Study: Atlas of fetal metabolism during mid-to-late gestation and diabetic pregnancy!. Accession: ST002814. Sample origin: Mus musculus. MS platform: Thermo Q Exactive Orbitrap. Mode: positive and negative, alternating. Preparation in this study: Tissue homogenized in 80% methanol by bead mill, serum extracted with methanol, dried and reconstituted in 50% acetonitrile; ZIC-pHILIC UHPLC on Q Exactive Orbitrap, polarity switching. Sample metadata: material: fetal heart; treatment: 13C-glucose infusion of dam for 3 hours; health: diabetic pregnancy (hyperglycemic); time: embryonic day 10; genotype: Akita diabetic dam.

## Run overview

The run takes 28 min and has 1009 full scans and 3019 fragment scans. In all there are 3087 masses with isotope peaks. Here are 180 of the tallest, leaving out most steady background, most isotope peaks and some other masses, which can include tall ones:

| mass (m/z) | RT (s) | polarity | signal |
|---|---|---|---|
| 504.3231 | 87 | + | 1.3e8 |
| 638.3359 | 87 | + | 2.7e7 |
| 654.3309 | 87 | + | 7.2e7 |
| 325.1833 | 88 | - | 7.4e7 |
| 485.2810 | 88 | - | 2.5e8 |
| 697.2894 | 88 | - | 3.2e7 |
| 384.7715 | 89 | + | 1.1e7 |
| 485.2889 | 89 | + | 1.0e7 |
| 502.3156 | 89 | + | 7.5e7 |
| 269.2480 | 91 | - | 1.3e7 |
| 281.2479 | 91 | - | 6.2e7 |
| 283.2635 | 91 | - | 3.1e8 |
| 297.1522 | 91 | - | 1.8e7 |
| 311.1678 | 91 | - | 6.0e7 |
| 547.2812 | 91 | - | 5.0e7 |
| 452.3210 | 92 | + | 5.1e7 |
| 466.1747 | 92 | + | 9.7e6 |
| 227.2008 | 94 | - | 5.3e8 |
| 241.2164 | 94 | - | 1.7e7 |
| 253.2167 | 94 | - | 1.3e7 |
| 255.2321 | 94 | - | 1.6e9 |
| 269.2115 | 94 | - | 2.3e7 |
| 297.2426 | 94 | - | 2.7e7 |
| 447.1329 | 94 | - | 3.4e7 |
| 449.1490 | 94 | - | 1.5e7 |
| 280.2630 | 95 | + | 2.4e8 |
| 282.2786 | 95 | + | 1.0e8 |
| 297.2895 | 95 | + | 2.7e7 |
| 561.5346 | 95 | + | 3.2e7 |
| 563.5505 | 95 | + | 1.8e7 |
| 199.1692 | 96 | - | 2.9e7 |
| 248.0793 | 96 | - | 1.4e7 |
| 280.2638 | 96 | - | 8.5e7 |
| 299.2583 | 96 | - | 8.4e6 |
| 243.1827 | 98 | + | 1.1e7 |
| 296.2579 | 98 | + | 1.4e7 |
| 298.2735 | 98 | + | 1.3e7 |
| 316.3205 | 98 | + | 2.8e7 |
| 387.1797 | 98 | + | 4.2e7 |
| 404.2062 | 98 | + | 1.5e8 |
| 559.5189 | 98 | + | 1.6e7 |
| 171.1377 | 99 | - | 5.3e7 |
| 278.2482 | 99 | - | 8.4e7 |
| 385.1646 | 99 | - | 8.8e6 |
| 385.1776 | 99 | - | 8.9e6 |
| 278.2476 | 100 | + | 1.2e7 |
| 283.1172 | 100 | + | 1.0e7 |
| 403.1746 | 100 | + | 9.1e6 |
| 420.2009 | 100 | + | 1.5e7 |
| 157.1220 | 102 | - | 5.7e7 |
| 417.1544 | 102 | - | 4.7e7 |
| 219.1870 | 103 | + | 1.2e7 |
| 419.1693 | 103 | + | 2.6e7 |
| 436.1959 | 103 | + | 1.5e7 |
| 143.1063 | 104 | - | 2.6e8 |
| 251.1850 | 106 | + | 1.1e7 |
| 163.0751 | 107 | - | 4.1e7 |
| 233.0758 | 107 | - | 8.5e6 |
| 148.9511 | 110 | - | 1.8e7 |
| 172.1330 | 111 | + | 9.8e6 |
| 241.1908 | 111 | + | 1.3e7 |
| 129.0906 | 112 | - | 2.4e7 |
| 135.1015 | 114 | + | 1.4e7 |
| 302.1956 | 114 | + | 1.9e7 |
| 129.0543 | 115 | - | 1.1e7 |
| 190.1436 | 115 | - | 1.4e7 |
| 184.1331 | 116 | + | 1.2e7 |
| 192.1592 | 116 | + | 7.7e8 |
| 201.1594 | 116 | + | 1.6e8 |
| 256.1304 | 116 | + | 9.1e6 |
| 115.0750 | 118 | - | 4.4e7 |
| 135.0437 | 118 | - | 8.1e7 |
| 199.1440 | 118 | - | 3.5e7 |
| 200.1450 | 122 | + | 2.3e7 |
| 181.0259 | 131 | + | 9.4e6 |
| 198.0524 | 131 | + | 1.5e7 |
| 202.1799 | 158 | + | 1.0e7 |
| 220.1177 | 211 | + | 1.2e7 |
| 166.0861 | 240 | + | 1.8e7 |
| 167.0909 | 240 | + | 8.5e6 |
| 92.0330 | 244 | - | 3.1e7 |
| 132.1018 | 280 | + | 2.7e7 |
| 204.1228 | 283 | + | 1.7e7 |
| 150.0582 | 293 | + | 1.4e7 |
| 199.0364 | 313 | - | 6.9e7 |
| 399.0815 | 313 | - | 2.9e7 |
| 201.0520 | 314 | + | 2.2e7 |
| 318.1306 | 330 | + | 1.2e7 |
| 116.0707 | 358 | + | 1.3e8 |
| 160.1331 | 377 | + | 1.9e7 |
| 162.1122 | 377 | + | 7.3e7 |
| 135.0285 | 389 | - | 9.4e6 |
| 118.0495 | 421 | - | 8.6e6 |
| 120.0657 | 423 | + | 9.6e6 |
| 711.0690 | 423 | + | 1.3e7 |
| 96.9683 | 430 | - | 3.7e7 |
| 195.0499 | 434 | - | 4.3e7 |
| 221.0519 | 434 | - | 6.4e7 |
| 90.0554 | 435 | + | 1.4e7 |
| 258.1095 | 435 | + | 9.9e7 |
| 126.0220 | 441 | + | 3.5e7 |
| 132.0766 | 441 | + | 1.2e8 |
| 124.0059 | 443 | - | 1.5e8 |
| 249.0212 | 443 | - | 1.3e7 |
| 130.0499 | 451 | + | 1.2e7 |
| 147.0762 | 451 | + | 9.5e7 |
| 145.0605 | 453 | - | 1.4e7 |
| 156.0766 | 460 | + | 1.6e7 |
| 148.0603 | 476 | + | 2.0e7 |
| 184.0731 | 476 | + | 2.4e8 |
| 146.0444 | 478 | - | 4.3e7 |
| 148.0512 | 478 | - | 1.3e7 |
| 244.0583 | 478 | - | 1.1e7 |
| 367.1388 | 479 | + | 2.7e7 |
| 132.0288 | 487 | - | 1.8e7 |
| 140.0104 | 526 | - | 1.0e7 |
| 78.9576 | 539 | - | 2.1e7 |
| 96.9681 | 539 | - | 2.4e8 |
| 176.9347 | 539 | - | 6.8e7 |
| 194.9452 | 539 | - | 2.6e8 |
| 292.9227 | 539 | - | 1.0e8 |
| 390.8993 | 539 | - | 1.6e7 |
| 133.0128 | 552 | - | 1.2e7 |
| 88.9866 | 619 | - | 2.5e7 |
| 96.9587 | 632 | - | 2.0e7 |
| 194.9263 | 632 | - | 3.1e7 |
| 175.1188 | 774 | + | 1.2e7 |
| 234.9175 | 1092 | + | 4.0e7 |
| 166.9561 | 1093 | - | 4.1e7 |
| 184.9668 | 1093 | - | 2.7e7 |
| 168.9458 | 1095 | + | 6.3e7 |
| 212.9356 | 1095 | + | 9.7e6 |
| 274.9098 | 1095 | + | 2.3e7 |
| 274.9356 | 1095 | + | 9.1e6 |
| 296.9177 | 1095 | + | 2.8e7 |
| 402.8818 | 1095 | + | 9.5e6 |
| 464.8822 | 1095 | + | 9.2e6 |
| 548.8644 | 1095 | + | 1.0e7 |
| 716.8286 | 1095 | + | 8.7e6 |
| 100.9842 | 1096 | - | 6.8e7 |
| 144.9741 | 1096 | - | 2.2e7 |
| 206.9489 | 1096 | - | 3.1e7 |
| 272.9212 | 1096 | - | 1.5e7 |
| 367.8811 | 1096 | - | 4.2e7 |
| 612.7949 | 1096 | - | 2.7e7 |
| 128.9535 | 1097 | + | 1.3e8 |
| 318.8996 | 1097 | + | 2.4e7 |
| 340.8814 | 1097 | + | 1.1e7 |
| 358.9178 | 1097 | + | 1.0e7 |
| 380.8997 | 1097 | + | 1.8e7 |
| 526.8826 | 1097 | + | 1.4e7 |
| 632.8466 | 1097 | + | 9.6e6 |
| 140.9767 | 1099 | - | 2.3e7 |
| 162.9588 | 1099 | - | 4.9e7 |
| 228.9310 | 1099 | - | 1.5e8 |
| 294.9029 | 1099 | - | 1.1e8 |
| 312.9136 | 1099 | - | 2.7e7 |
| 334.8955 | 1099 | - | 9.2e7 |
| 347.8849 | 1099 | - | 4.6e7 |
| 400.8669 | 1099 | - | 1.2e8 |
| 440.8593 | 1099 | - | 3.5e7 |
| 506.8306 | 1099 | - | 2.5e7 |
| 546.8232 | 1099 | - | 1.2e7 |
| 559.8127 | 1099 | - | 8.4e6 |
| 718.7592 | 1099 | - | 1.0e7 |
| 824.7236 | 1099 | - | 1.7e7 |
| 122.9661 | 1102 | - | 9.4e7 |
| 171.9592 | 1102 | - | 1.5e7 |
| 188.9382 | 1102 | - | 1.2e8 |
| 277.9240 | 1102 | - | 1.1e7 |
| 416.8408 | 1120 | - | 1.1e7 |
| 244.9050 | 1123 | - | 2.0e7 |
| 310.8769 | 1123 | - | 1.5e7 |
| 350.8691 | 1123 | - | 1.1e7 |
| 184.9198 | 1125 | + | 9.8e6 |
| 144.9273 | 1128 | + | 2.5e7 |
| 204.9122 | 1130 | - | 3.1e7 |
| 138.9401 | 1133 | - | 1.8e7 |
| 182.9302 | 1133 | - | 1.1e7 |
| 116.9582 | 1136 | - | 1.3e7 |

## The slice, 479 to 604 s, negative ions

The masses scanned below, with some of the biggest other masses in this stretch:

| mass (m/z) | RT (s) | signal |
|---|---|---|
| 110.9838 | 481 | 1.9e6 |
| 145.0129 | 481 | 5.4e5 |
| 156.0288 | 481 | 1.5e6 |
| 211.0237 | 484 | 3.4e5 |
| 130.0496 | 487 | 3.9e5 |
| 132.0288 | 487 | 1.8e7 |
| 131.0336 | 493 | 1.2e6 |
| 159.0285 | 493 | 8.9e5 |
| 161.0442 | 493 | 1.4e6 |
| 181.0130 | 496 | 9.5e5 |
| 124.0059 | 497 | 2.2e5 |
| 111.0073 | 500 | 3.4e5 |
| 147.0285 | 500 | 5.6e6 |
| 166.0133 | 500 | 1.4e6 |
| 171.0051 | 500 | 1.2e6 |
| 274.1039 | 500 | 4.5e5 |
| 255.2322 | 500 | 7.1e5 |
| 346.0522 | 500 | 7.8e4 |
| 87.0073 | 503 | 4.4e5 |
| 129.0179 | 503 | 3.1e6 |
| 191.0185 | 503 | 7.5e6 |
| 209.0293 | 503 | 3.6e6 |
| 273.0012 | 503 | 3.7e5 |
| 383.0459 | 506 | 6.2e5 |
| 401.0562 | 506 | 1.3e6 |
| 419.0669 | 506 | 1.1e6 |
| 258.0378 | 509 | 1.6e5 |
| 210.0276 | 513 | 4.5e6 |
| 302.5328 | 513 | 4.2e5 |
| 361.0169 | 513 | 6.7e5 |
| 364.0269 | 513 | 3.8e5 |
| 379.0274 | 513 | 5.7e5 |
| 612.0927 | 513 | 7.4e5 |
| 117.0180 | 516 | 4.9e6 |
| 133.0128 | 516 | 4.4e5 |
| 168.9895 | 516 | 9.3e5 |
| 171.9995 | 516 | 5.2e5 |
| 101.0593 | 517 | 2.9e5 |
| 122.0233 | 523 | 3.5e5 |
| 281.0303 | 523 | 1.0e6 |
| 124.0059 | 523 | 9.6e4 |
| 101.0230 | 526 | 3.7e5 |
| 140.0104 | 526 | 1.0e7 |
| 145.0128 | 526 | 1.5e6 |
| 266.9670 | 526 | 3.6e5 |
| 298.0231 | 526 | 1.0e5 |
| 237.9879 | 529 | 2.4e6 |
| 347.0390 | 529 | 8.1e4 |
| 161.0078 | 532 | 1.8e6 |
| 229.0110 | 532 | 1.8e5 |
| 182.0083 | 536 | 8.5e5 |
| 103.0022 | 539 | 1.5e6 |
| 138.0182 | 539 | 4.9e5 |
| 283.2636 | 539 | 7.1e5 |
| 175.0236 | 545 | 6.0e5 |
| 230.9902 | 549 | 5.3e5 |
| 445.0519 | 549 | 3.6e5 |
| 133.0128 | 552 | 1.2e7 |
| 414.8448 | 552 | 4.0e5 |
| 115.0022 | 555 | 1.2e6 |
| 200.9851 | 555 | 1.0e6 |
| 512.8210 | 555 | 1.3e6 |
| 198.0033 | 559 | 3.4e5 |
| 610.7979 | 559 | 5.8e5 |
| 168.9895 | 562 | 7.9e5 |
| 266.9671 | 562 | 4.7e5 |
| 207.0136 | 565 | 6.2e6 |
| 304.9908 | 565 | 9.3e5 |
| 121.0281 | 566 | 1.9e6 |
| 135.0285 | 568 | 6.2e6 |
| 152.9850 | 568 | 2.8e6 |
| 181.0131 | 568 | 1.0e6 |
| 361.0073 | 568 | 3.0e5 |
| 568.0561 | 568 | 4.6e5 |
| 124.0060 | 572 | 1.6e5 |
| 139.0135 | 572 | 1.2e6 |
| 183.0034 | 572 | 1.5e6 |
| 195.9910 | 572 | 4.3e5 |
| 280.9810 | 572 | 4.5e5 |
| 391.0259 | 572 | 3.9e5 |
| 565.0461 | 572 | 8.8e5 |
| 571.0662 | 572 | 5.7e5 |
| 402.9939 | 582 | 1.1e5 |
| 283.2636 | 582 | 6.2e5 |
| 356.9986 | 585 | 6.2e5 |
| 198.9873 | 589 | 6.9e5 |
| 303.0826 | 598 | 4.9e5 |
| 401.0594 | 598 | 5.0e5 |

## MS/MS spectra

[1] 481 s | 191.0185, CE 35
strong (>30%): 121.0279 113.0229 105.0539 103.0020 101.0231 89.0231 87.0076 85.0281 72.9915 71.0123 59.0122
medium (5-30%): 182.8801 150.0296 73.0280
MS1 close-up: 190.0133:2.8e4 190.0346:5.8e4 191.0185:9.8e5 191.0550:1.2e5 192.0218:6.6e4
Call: Ion formula probably C6H7O7-. Some main peaks are unassigned, so the spectrum may be mixed.

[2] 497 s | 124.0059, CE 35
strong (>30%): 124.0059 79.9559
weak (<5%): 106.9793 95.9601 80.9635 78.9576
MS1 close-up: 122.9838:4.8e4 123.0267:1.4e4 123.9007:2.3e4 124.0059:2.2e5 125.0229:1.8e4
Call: Reads as inorganic or metal-containing ion.

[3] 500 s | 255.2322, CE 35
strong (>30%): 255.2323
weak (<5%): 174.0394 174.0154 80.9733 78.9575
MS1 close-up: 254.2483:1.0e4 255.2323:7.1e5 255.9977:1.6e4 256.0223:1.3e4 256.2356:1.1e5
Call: Composition C16H31O2-; not identified further. A better scan would help confirm this.

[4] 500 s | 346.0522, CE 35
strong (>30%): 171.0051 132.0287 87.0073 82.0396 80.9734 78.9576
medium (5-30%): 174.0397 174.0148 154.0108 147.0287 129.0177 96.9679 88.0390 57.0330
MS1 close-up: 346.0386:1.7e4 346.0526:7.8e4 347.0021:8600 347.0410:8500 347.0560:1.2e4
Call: Ion formula probably C9H17NO11P-. Another ion of the same compound would help confirm this.

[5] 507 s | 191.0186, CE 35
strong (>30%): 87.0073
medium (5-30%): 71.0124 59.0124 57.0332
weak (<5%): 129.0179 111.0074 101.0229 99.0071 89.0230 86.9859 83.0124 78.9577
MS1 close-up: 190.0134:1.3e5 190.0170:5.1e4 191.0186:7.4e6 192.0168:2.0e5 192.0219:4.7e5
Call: Likely formula C6H8O7 ([M-H]-, ion C6H7O7-).

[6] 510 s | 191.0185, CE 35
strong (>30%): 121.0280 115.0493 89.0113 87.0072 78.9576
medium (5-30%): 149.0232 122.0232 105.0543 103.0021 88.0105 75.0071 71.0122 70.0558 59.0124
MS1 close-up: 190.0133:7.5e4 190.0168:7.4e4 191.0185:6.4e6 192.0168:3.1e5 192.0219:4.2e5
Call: Likely formula C6H8O7 ([M-H]-, ion C6H7O7-). Some main peaks are unassigned, so the spectrum may be mixed.

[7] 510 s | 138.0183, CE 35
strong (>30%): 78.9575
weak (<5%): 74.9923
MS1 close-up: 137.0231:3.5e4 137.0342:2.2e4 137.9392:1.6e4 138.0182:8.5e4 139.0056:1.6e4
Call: Reads as inorganic or metal-containing ion.

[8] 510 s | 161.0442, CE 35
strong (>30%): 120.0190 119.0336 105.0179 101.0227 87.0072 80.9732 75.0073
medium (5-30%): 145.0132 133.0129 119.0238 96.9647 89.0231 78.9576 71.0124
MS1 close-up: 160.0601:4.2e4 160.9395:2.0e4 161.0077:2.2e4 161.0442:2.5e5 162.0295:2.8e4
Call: Ion formula probably C6H9O5-.

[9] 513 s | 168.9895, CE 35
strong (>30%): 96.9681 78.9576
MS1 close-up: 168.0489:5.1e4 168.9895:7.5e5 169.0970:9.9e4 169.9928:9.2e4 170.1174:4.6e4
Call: Likely Dihydroxyacetone phosphate, O=C(CO)COP(=O)(O)O (C3H7O6P, [M-H]-).

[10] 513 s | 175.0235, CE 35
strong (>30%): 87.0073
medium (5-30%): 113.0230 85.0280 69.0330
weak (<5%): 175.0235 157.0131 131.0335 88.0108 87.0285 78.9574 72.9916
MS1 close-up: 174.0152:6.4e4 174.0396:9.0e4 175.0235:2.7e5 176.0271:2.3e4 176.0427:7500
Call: Composition C6H7O6-; not identified further.

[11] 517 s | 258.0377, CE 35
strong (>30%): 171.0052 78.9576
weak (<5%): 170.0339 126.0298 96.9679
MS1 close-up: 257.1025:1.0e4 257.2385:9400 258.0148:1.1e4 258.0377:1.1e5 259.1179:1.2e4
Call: Ion formula probably C6H13NO8P-. A better scan would help confirm this.

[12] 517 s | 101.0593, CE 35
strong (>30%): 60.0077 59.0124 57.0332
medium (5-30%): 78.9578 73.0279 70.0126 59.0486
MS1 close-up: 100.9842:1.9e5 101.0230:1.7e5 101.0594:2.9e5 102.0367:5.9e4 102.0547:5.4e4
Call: Precursor loses C3H6 to 59.0124. The spectrum may be mixed.

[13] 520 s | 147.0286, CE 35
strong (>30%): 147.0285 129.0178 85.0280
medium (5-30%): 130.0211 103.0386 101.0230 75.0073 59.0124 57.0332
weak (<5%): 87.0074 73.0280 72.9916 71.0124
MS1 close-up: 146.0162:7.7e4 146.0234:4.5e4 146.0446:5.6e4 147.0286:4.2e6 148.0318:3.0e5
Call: Composition C5H7O5-; not identified further.

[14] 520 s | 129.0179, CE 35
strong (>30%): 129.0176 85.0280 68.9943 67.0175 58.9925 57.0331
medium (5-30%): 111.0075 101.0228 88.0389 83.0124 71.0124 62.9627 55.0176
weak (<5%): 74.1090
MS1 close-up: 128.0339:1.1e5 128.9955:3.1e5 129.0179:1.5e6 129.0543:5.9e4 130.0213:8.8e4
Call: Precursor loses H2O to 111.0075, CO to 101.0228, CO2 to 85.0280, CH2O2 to 83.0124.

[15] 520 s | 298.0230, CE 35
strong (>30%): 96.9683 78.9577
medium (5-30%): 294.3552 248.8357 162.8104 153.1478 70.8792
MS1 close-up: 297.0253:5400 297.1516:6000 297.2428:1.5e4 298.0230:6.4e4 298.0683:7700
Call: Reads as inorganic or metal-containing ion.

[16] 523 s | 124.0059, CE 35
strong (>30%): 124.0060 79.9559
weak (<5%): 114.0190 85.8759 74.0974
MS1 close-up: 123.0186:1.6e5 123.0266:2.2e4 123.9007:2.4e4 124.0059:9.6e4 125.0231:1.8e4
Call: Reads as inorganic or metal-containing ion.

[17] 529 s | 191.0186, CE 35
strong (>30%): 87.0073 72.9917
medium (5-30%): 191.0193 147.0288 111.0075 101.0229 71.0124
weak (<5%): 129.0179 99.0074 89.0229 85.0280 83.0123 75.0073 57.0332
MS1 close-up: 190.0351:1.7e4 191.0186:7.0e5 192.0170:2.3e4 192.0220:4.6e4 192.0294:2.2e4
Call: Composition C6H7O7-; not identified further.

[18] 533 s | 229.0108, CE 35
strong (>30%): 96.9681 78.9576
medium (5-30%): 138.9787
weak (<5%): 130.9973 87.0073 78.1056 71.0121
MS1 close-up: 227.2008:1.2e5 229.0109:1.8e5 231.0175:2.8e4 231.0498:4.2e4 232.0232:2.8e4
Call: Ion formula probably C5H10O8P-. Another ion of the same compound would help confirm this.

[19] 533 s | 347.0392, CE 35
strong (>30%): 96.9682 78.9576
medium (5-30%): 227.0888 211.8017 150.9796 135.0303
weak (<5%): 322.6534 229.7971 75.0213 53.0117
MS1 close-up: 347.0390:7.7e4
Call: Ion formula probably C10H12N4O8P-. A better scan would help confirm this.

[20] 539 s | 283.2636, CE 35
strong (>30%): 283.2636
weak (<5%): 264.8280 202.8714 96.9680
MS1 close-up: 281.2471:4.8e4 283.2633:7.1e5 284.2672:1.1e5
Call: Composition C18H35O2-; not identified further.

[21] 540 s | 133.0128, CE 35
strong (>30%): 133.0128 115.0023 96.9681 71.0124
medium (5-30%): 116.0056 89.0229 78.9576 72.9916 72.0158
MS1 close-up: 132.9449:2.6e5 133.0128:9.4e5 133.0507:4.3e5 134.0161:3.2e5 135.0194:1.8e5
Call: Precursor loses H2O to 115.0023, C2H4O2 to 72.9916.

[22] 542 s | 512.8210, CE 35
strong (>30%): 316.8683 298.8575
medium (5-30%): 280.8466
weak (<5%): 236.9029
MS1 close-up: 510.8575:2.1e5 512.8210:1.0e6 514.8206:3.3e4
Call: Reads as inorganic or metal-containing ion.

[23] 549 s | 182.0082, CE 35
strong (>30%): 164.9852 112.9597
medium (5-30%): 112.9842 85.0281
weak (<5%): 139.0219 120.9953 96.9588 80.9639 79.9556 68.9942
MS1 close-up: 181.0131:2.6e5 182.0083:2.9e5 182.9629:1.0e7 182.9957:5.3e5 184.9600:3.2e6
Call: Reads as inorganic or metal-containing ion.

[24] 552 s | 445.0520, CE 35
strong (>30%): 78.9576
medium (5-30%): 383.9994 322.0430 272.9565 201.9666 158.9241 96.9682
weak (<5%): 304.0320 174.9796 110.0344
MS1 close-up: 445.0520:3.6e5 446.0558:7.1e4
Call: Likely Cdp-ethanolamine, NCCOP(=O)(O)OP(=O)(O)OCC1OC(n2ccc(N)nc2=O)C(O)C1O (C11H20N4O11P2, [M-H]-).

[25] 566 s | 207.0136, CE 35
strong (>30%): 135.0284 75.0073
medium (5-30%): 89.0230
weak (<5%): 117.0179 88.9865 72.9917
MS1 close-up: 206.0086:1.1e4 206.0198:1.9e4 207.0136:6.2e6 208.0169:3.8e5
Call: Ion formula probably C6H7O8-. A better scan would help confirm this.

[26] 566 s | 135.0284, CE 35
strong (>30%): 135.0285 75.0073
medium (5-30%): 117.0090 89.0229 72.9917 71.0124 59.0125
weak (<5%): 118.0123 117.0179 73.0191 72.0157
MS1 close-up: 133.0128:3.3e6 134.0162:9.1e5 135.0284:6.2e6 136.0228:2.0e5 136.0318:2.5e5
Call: Precursor loses CH2O2 to 89.0229, C2H4O2 to 75.0073.

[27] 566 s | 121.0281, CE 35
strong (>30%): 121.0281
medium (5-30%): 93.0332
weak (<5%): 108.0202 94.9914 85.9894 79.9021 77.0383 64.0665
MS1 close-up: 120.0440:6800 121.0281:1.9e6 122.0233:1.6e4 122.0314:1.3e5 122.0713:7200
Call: Precursor loses CO to 93.0332, CO2 to 77.0383. By mass alone: 108.0202 C4H2N3O-.

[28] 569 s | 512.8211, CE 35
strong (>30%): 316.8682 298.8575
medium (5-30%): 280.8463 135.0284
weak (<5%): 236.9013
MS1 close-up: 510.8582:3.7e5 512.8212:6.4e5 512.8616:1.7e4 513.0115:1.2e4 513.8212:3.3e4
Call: Reads as inorganic or metal-containing ion.

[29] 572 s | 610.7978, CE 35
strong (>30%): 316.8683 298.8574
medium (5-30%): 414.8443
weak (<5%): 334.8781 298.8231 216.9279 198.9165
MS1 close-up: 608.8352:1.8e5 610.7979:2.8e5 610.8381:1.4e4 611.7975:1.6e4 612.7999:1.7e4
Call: Reads as inorganic or metal-containing ion.

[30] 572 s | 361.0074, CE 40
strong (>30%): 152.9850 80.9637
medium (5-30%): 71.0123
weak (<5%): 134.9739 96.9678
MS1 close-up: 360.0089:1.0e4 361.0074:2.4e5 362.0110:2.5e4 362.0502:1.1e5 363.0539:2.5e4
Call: Reads as inorganic or metal-containing ion.

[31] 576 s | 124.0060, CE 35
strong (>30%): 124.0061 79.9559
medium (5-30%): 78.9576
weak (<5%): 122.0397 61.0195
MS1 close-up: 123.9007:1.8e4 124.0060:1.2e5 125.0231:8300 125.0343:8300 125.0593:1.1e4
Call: Reads as inorganic or metal-containing ion.

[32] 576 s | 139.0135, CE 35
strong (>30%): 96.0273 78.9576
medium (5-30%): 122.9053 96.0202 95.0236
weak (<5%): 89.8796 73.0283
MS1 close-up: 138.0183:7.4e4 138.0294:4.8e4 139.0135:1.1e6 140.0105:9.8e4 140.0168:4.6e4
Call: Reads as inorganic or metal-containing ion.

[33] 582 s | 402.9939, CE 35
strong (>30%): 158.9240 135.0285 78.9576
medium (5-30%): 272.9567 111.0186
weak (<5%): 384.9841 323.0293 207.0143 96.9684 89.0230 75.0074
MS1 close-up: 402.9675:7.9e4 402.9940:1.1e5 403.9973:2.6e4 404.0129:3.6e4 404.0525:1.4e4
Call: Composition C9H13N2O12P2-; not identified further.

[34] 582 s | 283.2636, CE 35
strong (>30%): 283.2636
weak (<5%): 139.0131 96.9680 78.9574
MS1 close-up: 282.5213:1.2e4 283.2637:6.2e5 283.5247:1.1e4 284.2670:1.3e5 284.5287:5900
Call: Composition C18H35O2-; not identified further.

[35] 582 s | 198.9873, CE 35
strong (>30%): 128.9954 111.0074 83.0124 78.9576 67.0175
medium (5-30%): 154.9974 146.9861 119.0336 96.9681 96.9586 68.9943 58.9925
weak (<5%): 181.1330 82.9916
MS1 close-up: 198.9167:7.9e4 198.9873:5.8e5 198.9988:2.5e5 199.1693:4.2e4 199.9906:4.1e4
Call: Ion formula probably C7H3O7-.

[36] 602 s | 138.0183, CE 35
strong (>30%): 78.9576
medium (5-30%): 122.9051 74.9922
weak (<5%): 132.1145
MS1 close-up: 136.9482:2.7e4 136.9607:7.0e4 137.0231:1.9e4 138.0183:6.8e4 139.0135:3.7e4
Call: Reads as inorganic or metal-containing ion.

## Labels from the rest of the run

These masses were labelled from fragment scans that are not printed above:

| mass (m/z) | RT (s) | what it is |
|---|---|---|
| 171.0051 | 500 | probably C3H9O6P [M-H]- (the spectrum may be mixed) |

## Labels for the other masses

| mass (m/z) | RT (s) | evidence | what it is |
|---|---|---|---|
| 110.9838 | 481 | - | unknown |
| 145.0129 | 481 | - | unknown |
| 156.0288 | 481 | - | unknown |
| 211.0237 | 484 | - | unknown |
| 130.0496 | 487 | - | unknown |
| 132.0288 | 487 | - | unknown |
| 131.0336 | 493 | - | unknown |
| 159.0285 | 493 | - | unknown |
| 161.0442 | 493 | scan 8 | tentatively C6H9O5- |
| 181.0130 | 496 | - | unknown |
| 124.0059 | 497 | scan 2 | probably an inorganic or metal-containing ion |
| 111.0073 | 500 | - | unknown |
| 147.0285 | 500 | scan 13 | probably C5H7O5- |
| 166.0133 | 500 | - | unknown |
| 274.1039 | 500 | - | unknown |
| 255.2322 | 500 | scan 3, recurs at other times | probably C16H31O2- (perhaps background, or a peak's tail) |
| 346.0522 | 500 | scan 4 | tentatively C9H17NO11P- |
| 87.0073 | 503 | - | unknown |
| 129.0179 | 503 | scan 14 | unknown |
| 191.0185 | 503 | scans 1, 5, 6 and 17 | probably C6H8O7 [M-H]- |
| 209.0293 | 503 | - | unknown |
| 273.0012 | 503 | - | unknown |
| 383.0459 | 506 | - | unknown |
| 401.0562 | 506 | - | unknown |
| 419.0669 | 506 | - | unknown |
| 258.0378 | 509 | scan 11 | tentatively C6H13NO8P- |
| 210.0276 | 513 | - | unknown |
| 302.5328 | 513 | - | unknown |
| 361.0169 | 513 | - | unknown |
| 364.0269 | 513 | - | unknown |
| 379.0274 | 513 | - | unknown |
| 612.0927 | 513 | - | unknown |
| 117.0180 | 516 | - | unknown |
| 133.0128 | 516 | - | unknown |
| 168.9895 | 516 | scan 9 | likely Dihydroxyacetone phosphate, C3H7O6P [M-H]- |
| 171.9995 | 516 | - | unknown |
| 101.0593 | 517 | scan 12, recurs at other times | unknown (perhaps background, or a peak's tail) |
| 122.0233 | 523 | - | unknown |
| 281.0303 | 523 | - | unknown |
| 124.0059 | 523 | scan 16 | probably an inorganic or metal-containing ion |
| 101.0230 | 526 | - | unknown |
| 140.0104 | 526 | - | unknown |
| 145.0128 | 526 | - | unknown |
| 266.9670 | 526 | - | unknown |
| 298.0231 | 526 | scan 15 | probably an inorganic or metal-containing ion |
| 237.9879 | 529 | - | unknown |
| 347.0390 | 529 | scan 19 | tentatively C10H12N4O8P- |
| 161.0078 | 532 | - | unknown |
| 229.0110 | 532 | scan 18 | tentatively C5H10O8P- |
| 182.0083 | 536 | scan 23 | probably an inorganic or metal-containing ion |
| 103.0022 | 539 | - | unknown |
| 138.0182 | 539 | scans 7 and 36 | probably an inorganic or metal-containing ion |
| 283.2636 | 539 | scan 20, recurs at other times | probably C18H35O2- (perhaps background, or a peak's tail) |
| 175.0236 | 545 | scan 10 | probably C6H7O6- |
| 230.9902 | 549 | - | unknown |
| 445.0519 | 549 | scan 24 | likely Cdp-ethanolamine, C11H20N4O11P2 [M-H]- |
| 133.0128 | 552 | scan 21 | unknown |
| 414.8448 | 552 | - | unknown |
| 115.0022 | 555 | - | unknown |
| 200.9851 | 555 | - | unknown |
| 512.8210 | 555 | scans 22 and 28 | probably an inorganic or metal-containing ion |
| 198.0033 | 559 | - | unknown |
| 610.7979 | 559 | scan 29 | probably an inorganic or metal-containing ion |
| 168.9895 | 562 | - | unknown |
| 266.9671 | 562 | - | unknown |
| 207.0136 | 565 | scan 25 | tentatively C6H7O8- |
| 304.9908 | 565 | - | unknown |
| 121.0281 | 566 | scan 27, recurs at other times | unknown (perhaps background, or a peak's tail) |
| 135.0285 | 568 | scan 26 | unknown |
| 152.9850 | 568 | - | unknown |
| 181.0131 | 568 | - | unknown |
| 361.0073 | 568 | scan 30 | probably an inorganic or metal-containing ion |
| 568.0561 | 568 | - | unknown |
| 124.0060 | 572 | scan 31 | probably an inorganic or metal-containing ion |
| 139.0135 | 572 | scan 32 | probably an inorganic or metal-containing ion |
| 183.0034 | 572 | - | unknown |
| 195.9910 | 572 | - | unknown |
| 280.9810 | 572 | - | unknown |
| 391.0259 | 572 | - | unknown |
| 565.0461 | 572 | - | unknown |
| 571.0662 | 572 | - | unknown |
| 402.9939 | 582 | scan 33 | probably C9H13N2O12P2- |
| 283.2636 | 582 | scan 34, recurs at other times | probably C18H35O2- (perhaps background, or a peak's tail) |
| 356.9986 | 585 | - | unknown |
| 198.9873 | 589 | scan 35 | tentatively C7H3O7- |
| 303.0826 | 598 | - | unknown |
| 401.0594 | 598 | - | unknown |